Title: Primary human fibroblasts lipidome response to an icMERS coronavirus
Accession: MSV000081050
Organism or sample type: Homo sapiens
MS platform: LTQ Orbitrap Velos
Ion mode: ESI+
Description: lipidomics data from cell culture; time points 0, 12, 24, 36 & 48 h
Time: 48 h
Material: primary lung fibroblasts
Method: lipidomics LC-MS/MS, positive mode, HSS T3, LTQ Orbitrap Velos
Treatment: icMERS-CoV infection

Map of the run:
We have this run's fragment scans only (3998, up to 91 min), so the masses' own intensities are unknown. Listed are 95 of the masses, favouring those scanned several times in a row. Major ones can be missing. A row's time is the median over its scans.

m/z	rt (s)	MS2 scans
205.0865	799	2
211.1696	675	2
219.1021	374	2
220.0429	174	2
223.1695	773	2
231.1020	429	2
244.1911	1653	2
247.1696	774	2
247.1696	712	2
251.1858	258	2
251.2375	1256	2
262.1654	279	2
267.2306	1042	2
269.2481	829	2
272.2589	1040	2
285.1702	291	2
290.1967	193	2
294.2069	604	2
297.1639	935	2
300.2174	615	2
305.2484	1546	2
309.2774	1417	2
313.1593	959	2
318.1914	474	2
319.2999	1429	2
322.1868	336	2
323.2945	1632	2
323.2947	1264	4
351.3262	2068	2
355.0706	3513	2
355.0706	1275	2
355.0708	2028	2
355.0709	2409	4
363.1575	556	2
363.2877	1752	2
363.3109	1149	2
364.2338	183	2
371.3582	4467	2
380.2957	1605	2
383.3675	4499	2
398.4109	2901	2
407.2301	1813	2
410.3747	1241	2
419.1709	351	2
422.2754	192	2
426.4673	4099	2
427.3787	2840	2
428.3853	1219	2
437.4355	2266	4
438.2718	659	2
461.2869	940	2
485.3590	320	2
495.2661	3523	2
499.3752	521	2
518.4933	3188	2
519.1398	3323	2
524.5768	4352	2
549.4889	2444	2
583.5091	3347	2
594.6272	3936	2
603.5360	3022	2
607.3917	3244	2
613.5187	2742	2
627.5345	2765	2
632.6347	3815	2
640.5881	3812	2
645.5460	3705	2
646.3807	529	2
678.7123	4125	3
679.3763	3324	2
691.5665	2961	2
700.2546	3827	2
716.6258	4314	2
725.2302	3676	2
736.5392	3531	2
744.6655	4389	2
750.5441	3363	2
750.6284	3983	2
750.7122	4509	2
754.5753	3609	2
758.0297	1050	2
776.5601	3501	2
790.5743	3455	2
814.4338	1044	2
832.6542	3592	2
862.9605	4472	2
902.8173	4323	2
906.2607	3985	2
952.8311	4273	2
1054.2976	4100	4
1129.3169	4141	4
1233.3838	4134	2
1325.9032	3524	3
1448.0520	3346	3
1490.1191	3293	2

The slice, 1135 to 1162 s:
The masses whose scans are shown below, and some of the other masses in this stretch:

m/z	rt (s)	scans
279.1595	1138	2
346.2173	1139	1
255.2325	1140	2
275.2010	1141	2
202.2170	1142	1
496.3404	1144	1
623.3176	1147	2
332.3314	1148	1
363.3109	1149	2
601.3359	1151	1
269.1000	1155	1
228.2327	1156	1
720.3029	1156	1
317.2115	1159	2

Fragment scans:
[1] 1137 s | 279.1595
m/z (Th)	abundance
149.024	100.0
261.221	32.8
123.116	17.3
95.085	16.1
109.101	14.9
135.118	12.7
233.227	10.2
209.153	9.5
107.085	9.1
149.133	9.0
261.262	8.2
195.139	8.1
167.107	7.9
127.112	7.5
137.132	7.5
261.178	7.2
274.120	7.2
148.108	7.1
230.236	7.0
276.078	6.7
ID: C16H23O4+; most likely C16H22O4 as [M+H]+. No structure assigned.
Fragment ions:
- 195.139 = C12H19O2+
- 167.107 = C10H15O2+
- 149.133 = C11H17+
- 149.024 = C8H5O3+
- 135.118 = C10H15+
- 127.112 = C8H15O+
- 123.116 = C9H15+
- 109.101 = C8H13+
- 107.085 = C8H11+
- 95.085 = C7H11+
Structure candidates for C16H22O4 [M+H]+, most likely first:
- Dibutyl phthalate, CCCCOC(=O)c1ccccc1C(=O)OCCCC (13%)
- other (87%)

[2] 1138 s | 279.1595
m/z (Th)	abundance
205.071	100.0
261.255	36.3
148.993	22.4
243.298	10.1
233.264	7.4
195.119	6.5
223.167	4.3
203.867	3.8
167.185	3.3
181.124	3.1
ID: Ion formula C16H23O4+; adduct and structure open. This scan alone may not settle the call. Much of the strong signal is not assigned to this ion.

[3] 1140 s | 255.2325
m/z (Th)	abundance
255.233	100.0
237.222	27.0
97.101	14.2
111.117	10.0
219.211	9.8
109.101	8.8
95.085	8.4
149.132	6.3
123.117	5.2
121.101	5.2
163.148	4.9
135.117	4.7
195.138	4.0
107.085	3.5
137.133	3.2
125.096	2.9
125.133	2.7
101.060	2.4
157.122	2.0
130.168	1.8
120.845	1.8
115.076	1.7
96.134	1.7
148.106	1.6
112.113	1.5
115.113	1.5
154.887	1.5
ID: C16H31O2+; most likely C16H30O2 as [M+H]+. No structure assigned.
Fragment ions:
- 255.233 = precursor
- 237.222 = C16H29O+
- 219.211 = C16H27+
- 157.122 = C9H17O2+
- 137.133 = C10H17+
- 135.117 = C10H15+
- 125.133 = C9H17+
- 125.096 = C8H13O+
- 123.117 = C9H15+
- 121.101 = C9H13+
- 115.113 = C7H15O+
- 115.076 = C6H11O2+
- 111.117 = C8H15+
- 109.101 = C8H13+
- 107.085 = C8H11+
- 101.060 = C5H9O2+
- 97.101 = C7H13+
- 95.085 = C7H11+

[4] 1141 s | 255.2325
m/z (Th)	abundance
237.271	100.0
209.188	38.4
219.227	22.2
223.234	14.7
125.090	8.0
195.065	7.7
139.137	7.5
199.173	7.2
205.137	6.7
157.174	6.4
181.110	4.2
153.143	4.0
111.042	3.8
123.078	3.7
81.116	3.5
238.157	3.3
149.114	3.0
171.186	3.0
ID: Ion formula C16H31O2+; adduct and structure open. This scan alone may not settle the call. Much of the strong signal is not assigned to this ion.

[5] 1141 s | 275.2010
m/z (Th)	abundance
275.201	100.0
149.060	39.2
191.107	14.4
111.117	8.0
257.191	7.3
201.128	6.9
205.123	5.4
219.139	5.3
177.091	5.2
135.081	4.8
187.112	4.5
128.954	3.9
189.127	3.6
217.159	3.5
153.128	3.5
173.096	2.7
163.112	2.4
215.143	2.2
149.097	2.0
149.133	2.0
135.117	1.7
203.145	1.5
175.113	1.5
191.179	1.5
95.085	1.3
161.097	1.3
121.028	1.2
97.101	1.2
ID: Ion formula C18H27O2+; adduct and structure open.
Fragment ions:
- 275.201 = precursor
- 257.191 = C18H25O+
- 219.139 = C14H19O2+
- 217.159 = C15H21O+
- 215.143 = C15H19O+
- 205.123 = C13H17O2+
- 201.128 = C14H17O+
- 191.107 = C12H15O2+
- 189.127 = C13H17O+
- 187.112 = C13H15O+
- 177.091 = C11H13O2+
- 173.096 = C12H13O+
- 163.112 = C11H15O+
- 153.128 = C10H17O+
- 149.133 = C11H17+
- 149.097 = C10H13O+
- 149.060 = C9H9O2+
- 135.117 = C10H15+
- 135.081 = C9H11O+
- 111.117 = C8H15+

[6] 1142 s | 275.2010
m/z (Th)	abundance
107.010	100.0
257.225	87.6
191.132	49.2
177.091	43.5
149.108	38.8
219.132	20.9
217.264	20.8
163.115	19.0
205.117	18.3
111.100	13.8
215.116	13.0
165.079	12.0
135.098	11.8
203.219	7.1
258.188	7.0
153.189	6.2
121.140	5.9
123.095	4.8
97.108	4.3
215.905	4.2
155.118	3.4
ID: Ion formula C18H27O2+; adduct and structure open. This scan alone may not settle the call. Much of the strong signal is not assigned to this ion.

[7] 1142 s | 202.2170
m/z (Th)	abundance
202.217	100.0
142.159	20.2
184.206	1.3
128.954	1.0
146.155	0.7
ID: C12H28NO+; most likely C12H27NO as [M+H]+. No structure assigned.
Fragment ions:
- 202.217 = precursor
- 184.206 = C12H26N+
- 142.159 = C9H20N+

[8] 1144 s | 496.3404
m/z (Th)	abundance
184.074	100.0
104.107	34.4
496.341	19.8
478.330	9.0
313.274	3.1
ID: Fragments are those of a lysophosphatidylcholine. Mass fits LPC 16:0, C24H50NO7P, as [M+H]+. The spectrum gives chain length, not branching or attachment site.
Fragment ions:
- 496.341 = precursor
- 478.330 = C24H49NO6P+
- 184.074 = C5H15NO4P+
- 104.107 = C5H14NO+

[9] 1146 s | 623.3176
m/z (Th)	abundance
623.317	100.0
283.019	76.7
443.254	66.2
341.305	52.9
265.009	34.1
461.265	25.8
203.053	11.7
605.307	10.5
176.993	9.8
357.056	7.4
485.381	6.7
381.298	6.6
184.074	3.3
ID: Tentatively the lipid LPI 18:0 (C27H53O12P, [M+Na]+).
Fragment ions:
- 623.317 = precursor
- 605.307 = C27H51NaO11P+
- 461.265 = C21H43NaO7P+
- 443.254 = C21H41NaO6P+
- 381.298 = C21H42NaO4+
- 357.056 = C9H19NaO11P+
- 341.305 = C21H41O3+
- 283.019 = C6H13NaO9P+
- 265.009 = C6H11NaO8P+
- 203.053 = C6H12NaO6+
- 176.993 = C3H7NaO5P+

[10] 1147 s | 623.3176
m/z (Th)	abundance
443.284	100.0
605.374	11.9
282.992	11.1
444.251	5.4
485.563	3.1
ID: Ion formula C27H53NaO12P+; adduct and structure open. This scan alone may not settle the call.

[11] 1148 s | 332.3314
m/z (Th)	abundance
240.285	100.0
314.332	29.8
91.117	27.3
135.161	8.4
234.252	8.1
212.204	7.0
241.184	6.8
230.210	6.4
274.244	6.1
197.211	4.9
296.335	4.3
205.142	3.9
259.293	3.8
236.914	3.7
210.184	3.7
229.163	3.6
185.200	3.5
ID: Ion formula C23H42N+; adduct and structure open. This scan alone may not settle the call. Much of the strong signal is not assigned to this ion.

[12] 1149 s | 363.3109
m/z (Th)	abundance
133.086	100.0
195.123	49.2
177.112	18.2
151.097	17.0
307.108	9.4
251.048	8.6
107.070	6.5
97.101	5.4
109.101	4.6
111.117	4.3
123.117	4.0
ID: C20H43O5+; most likely C20H42O5 as [M+H]+. No structure assigned.
Fragment ions:
- 195.123 = C8H19O5+
- 151.097 = C6H15O4+
- 123.117 = C9H15+
- 111.117 = C8H15+
- 109.101 = C8H13+
- 107.070 = C4H11O3+
- 97.101 = C7H13+

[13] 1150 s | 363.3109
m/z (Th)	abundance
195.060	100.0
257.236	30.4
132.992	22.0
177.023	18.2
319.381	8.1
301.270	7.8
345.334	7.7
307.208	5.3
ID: Ion formula C20H43O5+; adduct and structure open. This scan alone may not settle the call. Much of the strong signal is not assigned to this ion.

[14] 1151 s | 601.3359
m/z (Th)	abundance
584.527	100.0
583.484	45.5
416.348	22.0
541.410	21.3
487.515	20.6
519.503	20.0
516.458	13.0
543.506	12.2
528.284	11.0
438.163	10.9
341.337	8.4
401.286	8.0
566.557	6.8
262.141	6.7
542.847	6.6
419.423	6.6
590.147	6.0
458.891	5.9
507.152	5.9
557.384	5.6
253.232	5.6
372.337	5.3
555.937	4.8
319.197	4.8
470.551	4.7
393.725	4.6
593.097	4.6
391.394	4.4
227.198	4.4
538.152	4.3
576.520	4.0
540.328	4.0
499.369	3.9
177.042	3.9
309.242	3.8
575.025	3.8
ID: Elutes with scan 9, and the two masses fit one molecule, C27H53O12P, as [M+Na]+ there and [M+H]+ here. That would make the ion C27H54O12P+.

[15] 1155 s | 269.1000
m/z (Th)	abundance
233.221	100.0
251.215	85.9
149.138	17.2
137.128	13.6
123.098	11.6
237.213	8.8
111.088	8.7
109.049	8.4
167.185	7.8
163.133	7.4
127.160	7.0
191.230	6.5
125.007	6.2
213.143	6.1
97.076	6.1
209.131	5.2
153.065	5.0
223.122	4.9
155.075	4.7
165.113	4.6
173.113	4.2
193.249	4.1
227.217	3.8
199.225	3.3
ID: Fragments with one fitting formula: 97.076 C5H9N2+. No confident formula. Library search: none.

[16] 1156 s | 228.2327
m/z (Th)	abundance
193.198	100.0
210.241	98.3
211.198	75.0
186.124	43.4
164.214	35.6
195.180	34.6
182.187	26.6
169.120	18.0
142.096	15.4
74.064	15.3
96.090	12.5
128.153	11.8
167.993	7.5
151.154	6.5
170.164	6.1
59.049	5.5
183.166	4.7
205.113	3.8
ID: Ion formula probably C14H30NO+. This scan alone may not settle the call. Much of the strong signal is not assigned to this ion.

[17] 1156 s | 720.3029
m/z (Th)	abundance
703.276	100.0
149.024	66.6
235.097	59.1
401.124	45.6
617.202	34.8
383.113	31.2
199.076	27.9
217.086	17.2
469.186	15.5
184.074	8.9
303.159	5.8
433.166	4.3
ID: Ion formula probably C39H46NO12+.
Fragment ions:
- 703.276 = C39H43O12+
- 617.202 = C34H33O11+
- 469.186 = C26H29O8+
- 433.166 = C26H25O6+
- 401.124 = C21H21O8+
- 383.113 = C21H19O7+
- 303.159 = C18H23O4+
- 235.097 = C13H15O4+
- 217.086 = C13H13O3+
- 199.076 = C13H11O2+
- 149.024 = C8H5O3+

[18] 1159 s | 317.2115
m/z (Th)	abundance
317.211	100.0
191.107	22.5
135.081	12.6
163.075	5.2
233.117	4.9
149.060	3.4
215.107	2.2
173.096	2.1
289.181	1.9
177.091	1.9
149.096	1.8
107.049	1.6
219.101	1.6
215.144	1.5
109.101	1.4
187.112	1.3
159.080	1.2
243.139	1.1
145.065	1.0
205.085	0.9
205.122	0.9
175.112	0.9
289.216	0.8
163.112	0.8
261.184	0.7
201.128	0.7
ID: Ion formula C20H29O3+; adduct and structure open.
Fragment ions:
- 317.211 = precursor
- 289.181 = C18H25O3+
- 243.139 = C16H19O2+
- 233.117 = C14H17O3+
- 219.101 = C13H15O3+
- 215.144 = C15H19O+
- 215.107 = C14H15O2+
- 205.085 = C12H13O3+
- 191.107 = C12H15O2+
- 187.112 = C13H15O+
- 177.091 = C11H13O2+
- 173.096 = C12H13O+
- 163.075 = C10H11O2+
- 159.080 = C11H11O+
- 149.096 = C10H13O+
- 149.060 = C9H9O2+
- 145.065 = C10H9O+
- 135.081 = C9H11O+
- 109.101 = C8H13+
- 107.049 = C7H7O+

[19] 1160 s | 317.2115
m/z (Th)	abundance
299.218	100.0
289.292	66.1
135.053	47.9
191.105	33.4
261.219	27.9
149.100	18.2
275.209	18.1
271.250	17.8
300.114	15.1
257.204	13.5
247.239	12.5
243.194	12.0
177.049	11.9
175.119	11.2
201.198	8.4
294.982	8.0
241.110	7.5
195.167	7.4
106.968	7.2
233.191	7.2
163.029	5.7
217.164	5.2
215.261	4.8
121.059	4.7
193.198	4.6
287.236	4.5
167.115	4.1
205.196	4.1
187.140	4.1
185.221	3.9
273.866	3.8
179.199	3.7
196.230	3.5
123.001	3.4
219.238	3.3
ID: Ion formula C20H29O3+; adduct and structure open. This scan alone may not settle the call. Much of the strong signal is not assigned to this ion.

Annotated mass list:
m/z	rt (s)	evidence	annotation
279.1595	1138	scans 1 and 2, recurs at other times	probably C16H22O4 [M+H]+ (perhaps background, or a peak's tail)
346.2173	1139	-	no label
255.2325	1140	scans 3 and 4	probably C16H30O2 [M+H]+
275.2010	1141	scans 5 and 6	C18H27O2+
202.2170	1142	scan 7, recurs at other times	probably C12H27NO [M+H]+ (perhaps background, or a peak's tail)
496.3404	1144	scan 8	LPC 16:0, C24H50NO7P [M+H]+
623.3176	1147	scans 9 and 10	tentatively LPI 18:0, C27H53O12P [M+Na]+
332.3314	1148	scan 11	probably C23H42N+ (the spectrum may be mixed)
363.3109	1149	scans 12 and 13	probably C20H42O5 [M+H]+
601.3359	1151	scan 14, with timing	probably [M+H]+ of the molecule that gives 623.3176 (tentatively LPI 18:0)
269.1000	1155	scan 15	no label
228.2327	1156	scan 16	tentatively C14H30NO+ (the spectrum may be mixed)
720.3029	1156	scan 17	tentatively C39H46NO12+
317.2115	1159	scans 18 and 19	C20H29O3+

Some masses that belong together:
- At 1147 s, 2 masses probably come from one molecule, tentatively LPI 18:0 (C27H53O12P): 623.3176 [M+Na]+ and 601.3359 [M+H]+.